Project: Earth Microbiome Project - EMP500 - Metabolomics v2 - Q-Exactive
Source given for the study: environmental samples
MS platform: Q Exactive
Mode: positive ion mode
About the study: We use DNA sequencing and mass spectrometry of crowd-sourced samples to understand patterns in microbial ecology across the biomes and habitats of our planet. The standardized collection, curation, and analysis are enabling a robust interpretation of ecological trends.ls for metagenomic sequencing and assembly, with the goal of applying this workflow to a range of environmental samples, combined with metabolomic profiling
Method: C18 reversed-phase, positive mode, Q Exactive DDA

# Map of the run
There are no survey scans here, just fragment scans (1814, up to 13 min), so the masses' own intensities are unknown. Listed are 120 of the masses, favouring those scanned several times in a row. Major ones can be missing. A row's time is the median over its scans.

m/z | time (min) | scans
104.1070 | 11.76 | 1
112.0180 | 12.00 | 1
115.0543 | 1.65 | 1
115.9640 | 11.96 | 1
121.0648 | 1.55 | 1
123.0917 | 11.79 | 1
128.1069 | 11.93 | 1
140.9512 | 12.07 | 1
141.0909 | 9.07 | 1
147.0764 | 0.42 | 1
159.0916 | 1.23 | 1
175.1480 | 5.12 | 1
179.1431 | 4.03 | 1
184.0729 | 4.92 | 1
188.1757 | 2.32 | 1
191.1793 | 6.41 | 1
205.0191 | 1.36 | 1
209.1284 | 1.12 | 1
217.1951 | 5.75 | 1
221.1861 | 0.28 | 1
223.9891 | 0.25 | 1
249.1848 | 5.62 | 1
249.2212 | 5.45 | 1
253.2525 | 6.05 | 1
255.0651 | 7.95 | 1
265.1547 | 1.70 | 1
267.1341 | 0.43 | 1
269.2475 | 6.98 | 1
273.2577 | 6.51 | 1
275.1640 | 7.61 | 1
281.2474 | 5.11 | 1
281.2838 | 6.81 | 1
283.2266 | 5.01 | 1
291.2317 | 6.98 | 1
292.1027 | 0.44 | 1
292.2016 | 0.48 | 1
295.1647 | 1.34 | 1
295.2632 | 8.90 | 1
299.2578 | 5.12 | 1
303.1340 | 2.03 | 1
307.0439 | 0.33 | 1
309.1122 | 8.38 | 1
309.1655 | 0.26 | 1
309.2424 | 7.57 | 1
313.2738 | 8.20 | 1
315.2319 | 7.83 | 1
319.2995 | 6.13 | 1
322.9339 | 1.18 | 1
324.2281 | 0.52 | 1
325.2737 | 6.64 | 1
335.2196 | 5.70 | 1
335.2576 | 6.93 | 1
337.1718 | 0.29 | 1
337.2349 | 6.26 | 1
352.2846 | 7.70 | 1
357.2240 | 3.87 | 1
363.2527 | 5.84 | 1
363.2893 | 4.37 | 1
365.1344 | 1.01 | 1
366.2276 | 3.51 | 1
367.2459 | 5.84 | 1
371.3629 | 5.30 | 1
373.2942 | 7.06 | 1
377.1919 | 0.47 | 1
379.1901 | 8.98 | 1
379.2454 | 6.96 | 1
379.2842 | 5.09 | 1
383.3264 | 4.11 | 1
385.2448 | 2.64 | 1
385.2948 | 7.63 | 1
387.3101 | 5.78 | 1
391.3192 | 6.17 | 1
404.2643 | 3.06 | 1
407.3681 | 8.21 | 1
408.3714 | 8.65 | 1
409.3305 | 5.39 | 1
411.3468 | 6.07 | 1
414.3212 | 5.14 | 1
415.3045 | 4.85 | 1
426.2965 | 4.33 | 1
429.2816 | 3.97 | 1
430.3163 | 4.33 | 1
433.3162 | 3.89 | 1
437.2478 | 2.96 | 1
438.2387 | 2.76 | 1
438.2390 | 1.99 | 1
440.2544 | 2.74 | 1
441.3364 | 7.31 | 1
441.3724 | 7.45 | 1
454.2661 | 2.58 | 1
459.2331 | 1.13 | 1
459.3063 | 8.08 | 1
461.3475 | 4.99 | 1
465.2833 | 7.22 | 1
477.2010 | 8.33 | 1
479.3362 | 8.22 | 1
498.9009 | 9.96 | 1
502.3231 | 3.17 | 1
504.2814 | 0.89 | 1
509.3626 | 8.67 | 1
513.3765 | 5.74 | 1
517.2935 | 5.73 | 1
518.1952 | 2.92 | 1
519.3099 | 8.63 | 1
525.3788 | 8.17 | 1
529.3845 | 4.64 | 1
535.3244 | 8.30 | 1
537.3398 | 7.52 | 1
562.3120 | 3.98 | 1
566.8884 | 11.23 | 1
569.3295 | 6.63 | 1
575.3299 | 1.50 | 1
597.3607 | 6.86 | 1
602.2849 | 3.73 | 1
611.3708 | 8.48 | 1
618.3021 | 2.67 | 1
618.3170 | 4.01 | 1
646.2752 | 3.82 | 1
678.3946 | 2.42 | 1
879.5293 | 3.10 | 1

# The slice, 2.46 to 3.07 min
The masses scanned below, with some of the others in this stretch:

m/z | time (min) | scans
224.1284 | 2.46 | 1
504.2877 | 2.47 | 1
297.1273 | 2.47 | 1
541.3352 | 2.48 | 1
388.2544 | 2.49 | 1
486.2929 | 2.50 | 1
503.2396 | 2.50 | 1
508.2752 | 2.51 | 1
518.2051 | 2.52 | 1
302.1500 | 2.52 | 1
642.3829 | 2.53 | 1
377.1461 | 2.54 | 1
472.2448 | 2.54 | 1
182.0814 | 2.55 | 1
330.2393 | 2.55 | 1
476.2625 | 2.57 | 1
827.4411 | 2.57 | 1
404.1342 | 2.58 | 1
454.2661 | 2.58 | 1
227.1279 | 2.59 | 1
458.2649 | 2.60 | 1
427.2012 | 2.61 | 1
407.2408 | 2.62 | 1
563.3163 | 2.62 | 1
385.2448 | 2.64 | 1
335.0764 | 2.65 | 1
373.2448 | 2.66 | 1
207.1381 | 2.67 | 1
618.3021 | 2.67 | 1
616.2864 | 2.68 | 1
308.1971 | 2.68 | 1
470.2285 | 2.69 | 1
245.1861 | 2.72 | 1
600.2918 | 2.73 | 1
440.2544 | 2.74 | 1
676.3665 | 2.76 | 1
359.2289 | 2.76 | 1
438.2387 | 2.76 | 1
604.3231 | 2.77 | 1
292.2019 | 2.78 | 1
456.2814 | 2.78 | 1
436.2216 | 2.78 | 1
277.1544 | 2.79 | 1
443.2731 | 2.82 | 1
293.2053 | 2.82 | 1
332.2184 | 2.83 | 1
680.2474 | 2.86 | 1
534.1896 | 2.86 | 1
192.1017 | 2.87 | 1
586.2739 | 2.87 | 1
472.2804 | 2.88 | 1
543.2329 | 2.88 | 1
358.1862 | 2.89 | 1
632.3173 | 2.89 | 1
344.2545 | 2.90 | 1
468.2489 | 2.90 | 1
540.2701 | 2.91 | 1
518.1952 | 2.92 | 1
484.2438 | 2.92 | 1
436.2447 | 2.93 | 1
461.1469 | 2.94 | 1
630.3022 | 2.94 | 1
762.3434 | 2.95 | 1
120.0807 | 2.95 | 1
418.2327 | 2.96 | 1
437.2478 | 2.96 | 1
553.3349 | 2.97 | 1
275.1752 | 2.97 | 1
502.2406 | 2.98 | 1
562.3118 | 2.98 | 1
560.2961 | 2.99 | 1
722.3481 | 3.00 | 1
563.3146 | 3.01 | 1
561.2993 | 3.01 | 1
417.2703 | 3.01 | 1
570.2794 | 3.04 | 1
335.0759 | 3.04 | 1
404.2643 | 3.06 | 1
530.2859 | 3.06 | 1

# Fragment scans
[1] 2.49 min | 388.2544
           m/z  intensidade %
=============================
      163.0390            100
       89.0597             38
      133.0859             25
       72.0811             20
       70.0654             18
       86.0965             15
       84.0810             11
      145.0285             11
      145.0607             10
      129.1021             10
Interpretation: The ion is C16H38NO9+. A better scan would help confirm this.
Annotated peaks: 89.0597 = C4H9O2+; 133.0859 = C6H13O3+; 145.0285 = C9H5O2+; 163.0390 = C9H7O3+

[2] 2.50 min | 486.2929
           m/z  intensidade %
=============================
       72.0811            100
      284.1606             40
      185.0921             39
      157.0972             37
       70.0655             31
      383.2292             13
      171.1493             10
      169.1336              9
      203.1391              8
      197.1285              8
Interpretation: C22H40N5O7+; most likely C22H39N5O7 as [M+H]+. No structure assigned. A better scan would help confirm this.
Annotated peaks: 70.0655 = C4H8N+; 72.0811 = C4H10N+; 157.0972 = C7H13N2O2+; 169.1336 = C9H17N2O+; 171.1493 = C9H19N2O+; 185.0921 = C8H13N2O3+; 197.1285 = C10H17N2O2+; 203.1391 = C9H19N2O3+; 284.1606 = C13H22N3O4+; 383.2292 = C18H31N4O5+

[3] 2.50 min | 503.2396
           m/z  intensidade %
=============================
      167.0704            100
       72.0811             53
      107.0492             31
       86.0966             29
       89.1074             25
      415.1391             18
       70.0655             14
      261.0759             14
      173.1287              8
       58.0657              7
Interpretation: Fragments with one fitting formula: 173.1287 C8H17N2O2+, 167.0704 C9H11O3+, 107.0492 C7H7O+, 89.1074 C4H13N2+, 86.0966 C5H12N+, 72.0811 C4H10N+, 70.0655 C4H8N+. Possible markers: 86.0966 (leucine or isoleucine immonium). Formula candidates: C26H35N2O8+ 0.34.

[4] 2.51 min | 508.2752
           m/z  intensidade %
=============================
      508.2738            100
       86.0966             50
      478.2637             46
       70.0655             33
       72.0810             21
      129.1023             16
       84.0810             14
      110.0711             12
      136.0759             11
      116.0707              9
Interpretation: Elutes with scan 2, and the two masses fit one molecule, C22H39N5O7, as [M+H]+ there and [M+Na]+ here. Without that clue: Losses from the precursor: CH2O to 478.2637. Fragments with one fitting formula: 136.0759 C8H10NO+, 129.1023 C6H13N2O+, 116.0707 C5H10NO2+, 110.0711 C5H8N3+, 86.0966 C5H12N+, 84.0810 C5H10N+, 72.0810 C4H10N+, 70.0655 C4H8N+. Possible markers: 136.0759 (tyrosine immonium), 110.0711 (histidine immonium), 86.0966 (leucine or isoleucine immonium).

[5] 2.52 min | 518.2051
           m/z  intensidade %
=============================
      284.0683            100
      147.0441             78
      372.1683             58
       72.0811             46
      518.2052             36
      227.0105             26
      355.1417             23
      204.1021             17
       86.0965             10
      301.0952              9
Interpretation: Formula candidates: C25H33N3O7P+ 0.75; C26H33ClN3O6+ 0.12; C30H29N3NaO4+ 0.11. Top candidate: [M+H]+ of C25H32N3O7P. Assuming C25H33N3O7P+: peaks explained: 372.1683 C16H27N3O5P+, 355.1417 C16H24N2O5P+, 301.0952 C12H18N2O5P+, 284.0683 C12H15NO5P+, 227.0105 C9H8O5P+, 204.1021 C12H14NO2+, 147.0441 C9H7O2+, 86.0965 C5H12N+, 72.0811 C4H10N+. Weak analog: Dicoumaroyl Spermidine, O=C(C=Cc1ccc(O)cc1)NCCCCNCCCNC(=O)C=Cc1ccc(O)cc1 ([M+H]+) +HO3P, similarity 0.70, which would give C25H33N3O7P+.

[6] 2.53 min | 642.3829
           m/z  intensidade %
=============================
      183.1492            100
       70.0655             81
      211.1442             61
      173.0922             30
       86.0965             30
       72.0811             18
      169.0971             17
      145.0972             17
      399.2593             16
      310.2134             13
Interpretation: Tentative composition C29H52N7O9+. This spectrum alone may not be enough to confirm it.
Annotated peaks: 70.0655 = C4H8N+; 72.0811 = C4H10N+; 86.0965 = C5H12N+; 145.0972 = C6H13N2O2+; 169.0971 = C8H13N2O2+; 173.0922 = C7H13N2O3+; 183.1492 = C10H19N2O+; 211.1442 = C11H19N2O2+

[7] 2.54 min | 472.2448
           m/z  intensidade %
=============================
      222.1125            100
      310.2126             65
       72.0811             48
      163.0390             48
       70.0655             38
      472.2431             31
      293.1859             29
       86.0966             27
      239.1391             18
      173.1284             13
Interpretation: C25H34N3O6+; most likely C25H33N3O6 as [M+H]+. No structure assigned.
Annotated peaks: 70.0655 = C4H8N+; 72.0811 = C4H10N+; 86.0966 = C5H12N+; 163.0390 = C9H7O3+; 173.1284 = C8H17N2O2+; 222.1125 = C12H16NO3+; 239.1391 = C12H19N2O3+; 293.1859 = C16H25N2O3+; 310.2126 = C16H28N3O3+; 472.2431 = precursor
Ranked candidates for C25H33N3O6 [M+H]+: O=C(C=Cc1ccc(O)c(O)c1)NCCCCNCCCNC(=O)CCc1ccc(O)c(O)c1: 0.19; NCCCCN(CCCNC(=O)CCc1ccc(O)c(O)c1)C(=O)C=Cc1ccc(O)c(O)c1 (in silico): 0.05; not listed: 0.76

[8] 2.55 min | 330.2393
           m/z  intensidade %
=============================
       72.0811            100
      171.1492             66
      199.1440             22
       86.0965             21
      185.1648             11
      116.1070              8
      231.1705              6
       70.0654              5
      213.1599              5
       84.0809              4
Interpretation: C16H32N3O4+; most likely C16H31N3O4 as [M+H]+. No structure assigned. A better scan would help confirm this.
Annotated peaks: 70.0654 = C4H8N+; 72.0811 = C4H10N+; 86.0965 = C5H12N+; 116.1070 = C6H14NO+; 171.1492 = C9H19N2O+; 185.1648 = C10H21N2O+; 199.1440 = C10H19N2O2+; 213.1599 = C11H21N2O2+; 231.1705 = C11H23N2O3+ loss of C5H9NO
Ranked candidates for C16H31N3O4 [M+H]+: Val-Val-Leu, CC(C)CC(NC(=O)C(NC(=O)C(N)C(C)C)C(C)C)C(=O)O: 0.21; Val-Val-Ile, CCC(C)C(NC(=O)C(NC(=O)C(N)C(C)C)C(C)C)C(=O)O: 0.13; not listed: 0.66

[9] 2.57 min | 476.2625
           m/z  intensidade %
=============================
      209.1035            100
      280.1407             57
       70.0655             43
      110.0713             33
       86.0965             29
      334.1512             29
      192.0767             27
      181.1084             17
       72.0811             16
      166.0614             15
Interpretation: C22H34N7O5+; most likely C22H33N7O5 as [M+H]+. No structure assigned. Likely class: Carboxylic acids and derivatives.
Annotated peaks: 70.0655 = C4H8N+; 72.0811 = C4H10N+; 86.0965 = C5H12N+; 110.0713 = C5H8N3+; 166.0614 = C7H8N3O2+; 181.1084 = C8H13N4O+; 192.0767 = C9H10N3O2+; 209.1035 = C9H13N4O2+; 280.1407 = C12H18N5O3+; 334.1512 = C15H20N5O4+
Ranked candidates for C22H33N7O5 [M+H]+: CC1NC(=O)C(Cc2cnc[nH]2)NC(=O)CN(C)C(=O)C(C(C)C)NC(=O)C2CCCN2C1=O (in silico): 0.07; CC1NC(=O)C(C(C)C)NC(=O)C2CCCN2C(=O)C(C)NC(=O)C(Cc2cnc[nH]2)NC1=O (in silico): 0.04; not listed: 0.89

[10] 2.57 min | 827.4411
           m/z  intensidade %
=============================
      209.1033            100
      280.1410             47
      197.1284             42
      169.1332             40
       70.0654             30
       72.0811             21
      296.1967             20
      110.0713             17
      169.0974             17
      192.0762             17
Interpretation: Fragments with one fitting formula: 169.1332 C9H17N2O+, 169.0974 C8H13N2O2+, 110.0713 C5H8N3+, 72.0811 C4H10N+, 70.0654 C4H8N+. Possible markers: 110.0713 (histidine immonium), 70.0654 (proline immonium).

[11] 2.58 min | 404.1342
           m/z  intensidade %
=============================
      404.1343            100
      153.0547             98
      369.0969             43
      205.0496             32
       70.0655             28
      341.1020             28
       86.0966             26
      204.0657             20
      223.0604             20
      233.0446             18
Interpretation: Tentative composition C20H22NO8+.
Annotated peaks: 70.0655 = C4H8N+; 86.0966 = C5H12N+; 153.0547 = C8H9O3+; 204.0657 = C11H10NO3+; 205.0496 = C11H9O4+; 223.0604 = C11H11O5+; 233.0446 = C12H9O5+; 341.1020 = C19H17O6+ loss of CH5NO2; 369.0969 = C20H17O7+ loss of H2O + NH3; 404.1343 = precursor

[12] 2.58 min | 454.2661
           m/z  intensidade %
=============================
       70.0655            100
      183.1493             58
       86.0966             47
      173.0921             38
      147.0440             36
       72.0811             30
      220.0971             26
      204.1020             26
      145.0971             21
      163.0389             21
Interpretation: C21H36N5O6+; most likely C21H35N5O6 as [M+H]+. No structure assigned.
Annotated peaks: 70.0655 = C4H8N+; 72.0811 = C4H10N+; 86.0966 = C5H12N+; 145.0971 = C6H13N2O2+; 147.0440 = C9H7O2+; 163.0389 = C9H7O3+; 173.0921 = C7H13N2O3+; 183.1493 = C10H19N2O+; 204.1020 = C12H14NO2+; 220.0971 = C12H14NO3+
Ranked candidates for C21H35N5O6 [M+H]+: CCC(C)C(N)C(=O)N1CCCC1C(=O)NCC(=O)N1CCCC1C(=O)NC(C)C(=O)O: 0.07; CC(N)C(=O)N1CCCC1C(=O)NC(C)C(=O)N1CCCC1C(=O)NC(C(=O)O)C(C)C: 0.03; not listed: 0.90

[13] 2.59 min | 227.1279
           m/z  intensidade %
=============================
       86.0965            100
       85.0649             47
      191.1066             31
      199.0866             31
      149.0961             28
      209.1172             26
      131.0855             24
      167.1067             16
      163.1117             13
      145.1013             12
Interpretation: Losses from the precursor: H2O to 209.1172, 2 H2O to 191.1066, C2H4O2 to 167.1067, CH2O2 + H2O to 163.1117. Fragments with one fitting formula: 167.1067 C10H15O2+, 163.1117 C11H15O+, 149.0961 C10H13O+, 86.0965 C5H12N+, 85.0649 C5H9O+. Possible markers: 86.0965 (leucine or isoleucine immonium).

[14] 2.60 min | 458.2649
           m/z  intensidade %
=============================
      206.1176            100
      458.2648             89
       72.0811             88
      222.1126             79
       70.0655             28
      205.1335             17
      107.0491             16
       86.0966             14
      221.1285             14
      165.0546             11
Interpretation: C25H36N3O5+; most likely C25H35N3O5 as [M+H]+. No structure assigned.
Annotated peaks: 70.0655 = C4H8N+; 72.0811 = C4H10N+; 86.0966 = C5H12N+; 107.0491 = C7H7O+; 165.0546 = C9H9O3+; 205.1335 = C12H17N2O+; 206.1176 = C12H16NO2+; 221.1285 = C12H17N2O2+; 222.1126 = C12H16NO3+; 458.2648 = precursor
Ranked candidates for C25H35N3O5 [M+H]+: NCCCCN(CCCNC(=O)CCc1ccc(O)cc1)C(=O)CCc1ccc(O)c(O)c1 (in silico): 0.10; NCCCCN(CCCNC(=O)CCc1ccc(O)c(O)c1)C(=O)CCc1ccc(O)cc1 (in silico): 0.06; not listed: 0.84

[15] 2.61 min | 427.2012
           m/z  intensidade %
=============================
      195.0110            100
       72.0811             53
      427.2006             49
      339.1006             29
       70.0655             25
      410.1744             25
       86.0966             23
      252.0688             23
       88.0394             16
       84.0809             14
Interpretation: Losses from the precursor: NH3 to 410.1744. Formula candidates: C19H31N4O5S+ 0.81. Top candidate: [M+H]+ of C19H30N4O5S. Assuming C19H31N4O5S+: assigned ions: 410.1744 C19H28N3O5S+, 339.1006 C15H19N2O5S+, 252.0688 C12H14NO3S+, 195.0110 C9H7O3S+, 88.0394 C3H6NO2+, 86.0966 C5H12N+, 84.0809 C5H10N+, 72.0811 C4H10N+, 70.0655 C4H8N+.

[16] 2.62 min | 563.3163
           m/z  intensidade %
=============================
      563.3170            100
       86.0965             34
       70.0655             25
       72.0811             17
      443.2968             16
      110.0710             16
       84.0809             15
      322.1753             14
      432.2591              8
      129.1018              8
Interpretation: Tentative composition C25H44N6NaO7+.
Annotated peaks: 70.0655 = C4H8N+; 72.0811 = C4H10N+; 84.0809 = C5H10N+; 86.0965 = C5H12N+; 110.0710 = C5H8N3+; 129.1018 = C6H13N2O+; 322.1753 = C16H24N3O4+; 563.3170 = precursor

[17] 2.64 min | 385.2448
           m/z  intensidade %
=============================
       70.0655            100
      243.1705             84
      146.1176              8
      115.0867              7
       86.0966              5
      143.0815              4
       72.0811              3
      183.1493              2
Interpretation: C18H33N4O5+; most likely C18H32N4O5 as [M+H]+. No structure assigned.
Annotated peaks: 70.0655 = C4H8N+; 86.0966 = C5H12N+; 115.0867 = C5H11N2O+; 146.1176 = C7H16NO2+; 243.1705 = C12H23N2O3+

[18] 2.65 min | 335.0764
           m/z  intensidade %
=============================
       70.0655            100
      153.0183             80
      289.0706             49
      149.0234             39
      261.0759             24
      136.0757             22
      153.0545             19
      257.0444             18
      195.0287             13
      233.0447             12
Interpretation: Losses from the precursor: CH2O2 to 289.0706, C2H2O3 to 261.0759. Fragments with one fitting formula: 153.0545 C8H9O3+, 70.0655 C4H8N+. Possible markers: 70.0655 (proline immonium).

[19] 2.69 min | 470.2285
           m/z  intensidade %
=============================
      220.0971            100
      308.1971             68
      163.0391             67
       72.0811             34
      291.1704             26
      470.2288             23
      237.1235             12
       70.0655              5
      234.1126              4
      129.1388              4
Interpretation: Tentatively NCCCN(CCCCNC(=O)C=Cc1ccc(O)c(O)c1)C(=O)C=Cc1ccc(O)c(O)c1 or a related isomer (C25H31N3O6, [M+H]+).
Annotated peaks: 70.0655 = C4H8N+; 72.0811 = C4H10N+; 129.1388 = C7H17N2+; 163.0391 = C9H7O3+; 220.0971 = C12H14NO3+; 234.1126 = C13H16NO3+; 237.1235 = C12H17N2O3+; 291.1704 = C16H23N2O3+; 308.1971 = C16H26N3O3+; 470.2288 = precursor

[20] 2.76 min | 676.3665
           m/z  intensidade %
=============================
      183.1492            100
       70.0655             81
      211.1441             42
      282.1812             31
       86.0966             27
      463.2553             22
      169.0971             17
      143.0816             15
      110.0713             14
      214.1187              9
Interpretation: Fragments with one fitting formula: 169.0971 C8H13N2O2+, 143.0816 C6H11N2O2+, 110.0713 C5H8N3+, 86.0966 C5H12N+, 70.0655 C4H8N+. Possible markers: 86.0966 (leucine or isoleucine immonium), 70.0655 (proline immonium). Formula candidates: C32H50N7O9+ 0.09.

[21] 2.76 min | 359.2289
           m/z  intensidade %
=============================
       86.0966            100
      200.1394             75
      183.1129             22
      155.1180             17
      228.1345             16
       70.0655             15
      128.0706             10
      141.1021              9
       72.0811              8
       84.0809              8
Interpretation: C16H31N4O5+; most likely C16H30N4O5 as [M+H]+. No structure assigned.
Annotated peaks: 70.0655 = C4H8N+; 72.0811 = C4H10N+; 84.0809 = C5H10N+; 86.0966 = C5H12N+; 128.0706 = C6H10NO2+; 141.1021 = C7H13N2O+; 155.1180 = C8H15N2O+; 183.1129 = C9H15N2O2+; 200.1394 = C9H18N3O2+; 228.1345 = C10H18N3O3+
Ranked candidates for C16H30N4O5 [M+H]+: Asn-Ile-Ile, CCC(C)C(NC(=O)C(NC(=O)C(N)CC(N)=O)C(C)CC)C(=O)O: 0.10; Asn-Ile-Leu, CCC(C)C(NC(=O)C(N)CC(N)=O)C(=O)NC(CC(C)C)C(=O)O: 0.04; Asn-Leu-Ile, CCC(C)C(NC(=O)C(CC(C)C)NC(=O)C(N)CC(N)=O)C(=O)O: 0.04; not listed: 0.82

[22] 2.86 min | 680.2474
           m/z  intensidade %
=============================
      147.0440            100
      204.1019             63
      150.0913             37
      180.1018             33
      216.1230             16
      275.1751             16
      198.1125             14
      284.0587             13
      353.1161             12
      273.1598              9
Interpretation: Fragments with one fitting formula: 150.0913 C9H12NO+.

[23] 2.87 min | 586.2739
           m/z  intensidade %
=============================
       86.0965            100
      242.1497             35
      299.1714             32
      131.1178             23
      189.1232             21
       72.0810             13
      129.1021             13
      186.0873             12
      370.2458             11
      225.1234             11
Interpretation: Fragments with one fitting formula: 131.1178 C6H15N2O+, 129.1021 C6H13N2O+, 86.0965 C5H12N+, 72.0810 C4H10N+. Possible markers: 86.0965 (leucine or isoleucine immonium).

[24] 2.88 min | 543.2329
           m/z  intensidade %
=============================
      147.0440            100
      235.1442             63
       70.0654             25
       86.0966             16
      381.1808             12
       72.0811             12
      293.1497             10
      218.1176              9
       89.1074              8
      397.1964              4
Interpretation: Tentative composition C28H35N2O9+.
Annotated peaks: 70.0654 = C4H8N+; 72.0811 = C4H10N+; 86.0966 = C5H12N+; 89.1074 = C4H13N2+; 147.0440 = C9H7O2+; 218.1176 = C13H16NO2+; 235.1442 = C13H19N2O2+; 293.1497 = C15H21N2O4+; 381.1808 = C22H25N2O4+; 397.1964 = C19H29N2O7+

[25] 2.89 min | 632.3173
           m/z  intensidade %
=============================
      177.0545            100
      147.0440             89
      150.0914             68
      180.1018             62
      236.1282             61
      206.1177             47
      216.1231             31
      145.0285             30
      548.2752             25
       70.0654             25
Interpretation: Fragments with one fitting formula: 150.0914 C9H12NO+, 70.0654 C4H8N+. Possible markers: 70.0654 (proline immonium). Formula candidates: C32H46N3O10+ 0.25.

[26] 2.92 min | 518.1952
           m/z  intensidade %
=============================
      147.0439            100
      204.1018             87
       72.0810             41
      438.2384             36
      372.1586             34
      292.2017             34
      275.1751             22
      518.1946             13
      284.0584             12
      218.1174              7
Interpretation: C25H32N3O7S+; most likely C25H31N3O7S as [M+H]+. No structure assigned.
Annotated peaks: 72.0810 = C4H10N+; 147.0439 = C9H7O2+; 204.1018 = C12H14NO2+; 218.1174 = C13H16NO2+; 275.1751 = C16H23N2O2+; 284.0584 = C12H14NO5S+; 292.2017 = C16H26N3O2+; 438.2384 = C25H32N3O4+ loss of SO3; 518.1946 = precursor

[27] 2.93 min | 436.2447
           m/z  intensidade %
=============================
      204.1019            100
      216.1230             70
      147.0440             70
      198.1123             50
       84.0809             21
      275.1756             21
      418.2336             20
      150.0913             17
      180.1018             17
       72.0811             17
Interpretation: Losses from the precursor: H2O to 418.2336. Fragments with one fitting formula: 150.0913 C9H12NO+, 84.0809 C5H10N+, 72.0811 C4H10N+. Possible markers: 84.0809 (lysine or pipecolate immonium). Formula candidates: C22H34N3O6+ 0.49.

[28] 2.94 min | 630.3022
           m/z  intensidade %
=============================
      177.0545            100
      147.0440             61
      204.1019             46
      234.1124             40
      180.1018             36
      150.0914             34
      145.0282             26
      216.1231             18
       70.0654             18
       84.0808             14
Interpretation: C32H44N3O10+; most likely C32H43N3O10 as [M+H]+. No structure assigned.
Annotated peaks: 70.0654 = C4H8N+; 84.0808 = C5H10N+; 145.0282 = C9H5O2+; 147.0440 = C9H7O2+; 150.0914 = C9H12NO+; 177.0545 = C10H9O3+; 180.1018 = C10H14NO2+; 204.1019 = C12H14NO2+; 216.1231 = C10H18NO4+; 234.1124 = C13H16NO3+

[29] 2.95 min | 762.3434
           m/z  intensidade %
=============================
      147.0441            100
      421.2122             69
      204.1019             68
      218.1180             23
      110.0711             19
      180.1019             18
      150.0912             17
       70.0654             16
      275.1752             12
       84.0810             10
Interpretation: Fragments with one fitting formula: 150.0912 C9H12NO+, 110.0711 C5H8N3+, 84.0810 C5H10N+, 70.0654 C4H8N+. Possible markers: 110.0711 (histidine immonium), 70.0654 (proline immonium).

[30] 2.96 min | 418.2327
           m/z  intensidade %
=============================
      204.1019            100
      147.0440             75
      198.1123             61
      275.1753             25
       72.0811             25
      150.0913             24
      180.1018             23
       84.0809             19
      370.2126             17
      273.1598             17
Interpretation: Fragments with one fitting formula: 150.0913 C9H12NO+, 84.0809 C5H10N+, 72.0811 C4H10N+. Possible markers: 84.0809 (lysine or pipecolate immonium). Formula candidates: C18H38NNaO6P+ 0.34; C22H32N3O5+ 0.23.

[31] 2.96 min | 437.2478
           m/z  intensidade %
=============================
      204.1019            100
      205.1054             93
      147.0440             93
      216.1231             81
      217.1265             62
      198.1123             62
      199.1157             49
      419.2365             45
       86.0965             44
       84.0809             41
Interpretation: Losses from the precursor: H2O to 419.2365. Fragments with one fitting formula: 86.0965 C5H12N+, 84.0809 C5H10N+. Possible markers: 86.0965 (leucine or isoleucine immonium), 84.0809 (lysine or pipecolate immonium).

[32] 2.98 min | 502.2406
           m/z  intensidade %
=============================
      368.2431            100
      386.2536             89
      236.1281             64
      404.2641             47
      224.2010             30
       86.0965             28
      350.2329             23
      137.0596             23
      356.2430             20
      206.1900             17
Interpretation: Losses from the precursor: H3PO4 to 404.2641. Fragments with one fitting formula: 137.0596 C8H9O2+, 86.0965 C5H12N+. Possible markers: 86.0965 (leucine or isoleucine immonium). Formula candidates: C25H37NNaO8+ 0.14.

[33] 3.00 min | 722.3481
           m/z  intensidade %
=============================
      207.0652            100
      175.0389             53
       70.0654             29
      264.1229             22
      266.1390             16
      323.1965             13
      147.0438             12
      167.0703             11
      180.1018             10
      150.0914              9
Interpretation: Fragments with one fitting formula: 167.0703 C9H11O3+, 150.0914 C9H12NO+, 70.0654 C4H8N+. Possible markers: 70.0654 (proline immonium). Formula candidates: C33H53N3NaO13+ 0.31.

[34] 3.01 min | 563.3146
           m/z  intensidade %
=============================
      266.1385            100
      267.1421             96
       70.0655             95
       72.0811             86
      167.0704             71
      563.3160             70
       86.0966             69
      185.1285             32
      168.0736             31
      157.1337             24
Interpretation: Fragments with one fitting formula: 167.0704 C9H11O3+, 157.1337 C8H17N2O+, 86.0966 C5H12N+, 72.0811 C4H10N+, 70.0655 C4H8N+. Possible markers: 86.0966 (leucine or isoleucine immonium), 70.0655 (proline immonium). Formula candidates: C30H47N2O6S+ 0.32.

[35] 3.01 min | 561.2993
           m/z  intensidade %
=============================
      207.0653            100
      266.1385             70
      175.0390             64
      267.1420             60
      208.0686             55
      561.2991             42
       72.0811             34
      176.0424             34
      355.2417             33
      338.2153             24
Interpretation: C29H42N3O8+; most likely C29H41N3O8 as [M+H]+. No structure assigned. The selected precursor is its M+1 isotope peak.

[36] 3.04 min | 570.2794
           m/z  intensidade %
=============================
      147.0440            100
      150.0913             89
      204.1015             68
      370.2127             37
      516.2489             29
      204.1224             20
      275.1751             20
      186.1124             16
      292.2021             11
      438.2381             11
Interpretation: C30H40N3O8+; most likely C30H39N3O8 as [M+H]+. No structure assigned.
Annotated peaks: 147.0440 = C9H7O2+; 150.0913 = C9H12NO+; 186.1124 = C9H16NO3+; 204.1015 = C12H14NO2+; 204.1224 = C9H18NO4+; 275.1751 = C16H23N2O2+; 292.2021 = C16H26N3O2+; 370.2127 = C21H28N3O3+; 438.2381 = C25H32N3O4+; 516.2489 = C30H34N3O5+ loss of 3 H2O

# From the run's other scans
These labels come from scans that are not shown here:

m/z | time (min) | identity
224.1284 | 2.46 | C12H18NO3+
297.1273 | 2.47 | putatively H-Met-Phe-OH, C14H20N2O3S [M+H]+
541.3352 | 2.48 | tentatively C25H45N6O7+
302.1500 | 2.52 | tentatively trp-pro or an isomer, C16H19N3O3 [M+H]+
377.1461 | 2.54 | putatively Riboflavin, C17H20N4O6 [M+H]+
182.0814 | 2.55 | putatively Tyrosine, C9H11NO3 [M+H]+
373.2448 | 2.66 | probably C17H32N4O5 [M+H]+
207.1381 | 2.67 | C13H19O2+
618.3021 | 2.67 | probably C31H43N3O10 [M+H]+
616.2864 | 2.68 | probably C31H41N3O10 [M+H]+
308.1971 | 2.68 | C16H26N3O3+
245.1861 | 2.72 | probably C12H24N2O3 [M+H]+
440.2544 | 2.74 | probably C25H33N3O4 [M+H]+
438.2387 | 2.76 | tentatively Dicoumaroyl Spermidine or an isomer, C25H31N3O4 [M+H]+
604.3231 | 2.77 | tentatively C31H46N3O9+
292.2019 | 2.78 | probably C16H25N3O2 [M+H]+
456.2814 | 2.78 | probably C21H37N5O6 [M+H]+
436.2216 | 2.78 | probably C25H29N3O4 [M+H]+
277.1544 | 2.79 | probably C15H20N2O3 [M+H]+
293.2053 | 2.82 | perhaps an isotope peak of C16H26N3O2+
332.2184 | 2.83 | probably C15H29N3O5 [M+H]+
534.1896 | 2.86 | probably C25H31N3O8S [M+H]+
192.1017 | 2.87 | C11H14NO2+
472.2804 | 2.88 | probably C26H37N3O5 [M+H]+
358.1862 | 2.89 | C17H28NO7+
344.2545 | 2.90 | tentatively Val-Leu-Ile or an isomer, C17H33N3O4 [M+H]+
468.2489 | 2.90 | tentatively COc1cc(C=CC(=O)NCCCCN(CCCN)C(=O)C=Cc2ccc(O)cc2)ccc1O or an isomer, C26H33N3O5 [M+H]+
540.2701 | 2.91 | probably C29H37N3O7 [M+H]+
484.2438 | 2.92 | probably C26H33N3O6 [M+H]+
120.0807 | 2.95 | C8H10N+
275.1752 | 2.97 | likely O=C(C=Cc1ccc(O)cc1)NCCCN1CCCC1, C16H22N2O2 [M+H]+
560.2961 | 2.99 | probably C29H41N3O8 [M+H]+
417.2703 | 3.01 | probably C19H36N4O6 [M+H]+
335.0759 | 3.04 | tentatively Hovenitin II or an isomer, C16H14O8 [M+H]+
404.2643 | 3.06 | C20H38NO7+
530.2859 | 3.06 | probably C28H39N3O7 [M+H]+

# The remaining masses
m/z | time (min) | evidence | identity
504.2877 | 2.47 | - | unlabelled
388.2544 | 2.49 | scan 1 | probably C16H38NO9+
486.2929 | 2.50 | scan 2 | probably C22H39N5O7 [M+H]+
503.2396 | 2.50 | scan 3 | unlabelled
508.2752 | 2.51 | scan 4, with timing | probably [M+Na]+ of the molecule that gives 486.2929 (C22H39N5O7)
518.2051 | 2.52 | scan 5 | unlabelled
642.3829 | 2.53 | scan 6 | tentatively C29H52N7O9+
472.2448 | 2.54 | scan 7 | probably C25H33N3O6 [M+H]+
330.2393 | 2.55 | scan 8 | probably C16H31N3O4 [M+H]+
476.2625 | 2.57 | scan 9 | probably C22H33N7O5 [M+H]+
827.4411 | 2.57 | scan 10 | unlabelled
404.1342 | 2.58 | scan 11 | tentatively C20H22NO8+
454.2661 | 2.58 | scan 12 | probably C21H35N5O6 [M+H]+
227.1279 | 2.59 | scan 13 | unlabelled
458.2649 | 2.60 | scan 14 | probably C25H35N3O5 [M+H]+
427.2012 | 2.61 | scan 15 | unlabelled
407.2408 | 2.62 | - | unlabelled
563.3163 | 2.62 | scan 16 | tentatively C25H44N6NaO7+
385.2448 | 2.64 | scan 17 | probably C18H32N4O5 [M+H]+
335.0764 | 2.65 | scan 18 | unlabelled
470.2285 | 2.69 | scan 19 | tentatively NCCCN(CCCCNC(=O)C=Cc1ccc(O)c(O)c1)C(=O)C=Cc1ccc(O)c(O)c1 or an isomer, C25H31N3O6 [M+H]+
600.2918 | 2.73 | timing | probably [M+H-H2O]+ of the molecule that gives 618.3021 (C31H43N3O10)
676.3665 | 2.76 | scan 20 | unlabelled
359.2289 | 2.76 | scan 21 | probably C16H30N4O5 [M+H]+
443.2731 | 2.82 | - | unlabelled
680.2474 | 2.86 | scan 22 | unlabelled
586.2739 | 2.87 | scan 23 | unlabelled
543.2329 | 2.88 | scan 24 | tentatively C28H35N2O9+
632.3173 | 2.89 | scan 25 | unlabelled
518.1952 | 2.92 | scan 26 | probably C25H31N3O7S [M+H]+
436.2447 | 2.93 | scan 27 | unlabelled
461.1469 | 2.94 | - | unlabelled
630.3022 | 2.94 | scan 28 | probably C32H43N3O10 [M+H]+
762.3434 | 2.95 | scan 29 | unlabelled
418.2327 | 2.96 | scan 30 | unlabelled
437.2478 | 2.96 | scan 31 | unlabelled
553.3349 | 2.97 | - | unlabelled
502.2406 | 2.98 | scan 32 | unlabelled
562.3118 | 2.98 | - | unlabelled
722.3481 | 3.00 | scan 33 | unlabelled
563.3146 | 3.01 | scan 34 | unlabelled
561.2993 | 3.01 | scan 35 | perhaps an isotope peak of C29H42N3O8+
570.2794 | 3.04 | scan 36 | probably C30H39N3O8 [M+H]+

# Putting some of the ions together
- At 2.50 min, 2 masses probably come from one molecule, C22H39N5O7: 486.2929 [M+H]+ and 508.2752 [M+Na]+.
- At 2.67 min, 2 masses probably come from one molecule, C31H43N3O10: 618.3021 [M+H]+ and 600.2918 [M+H-H2O]+.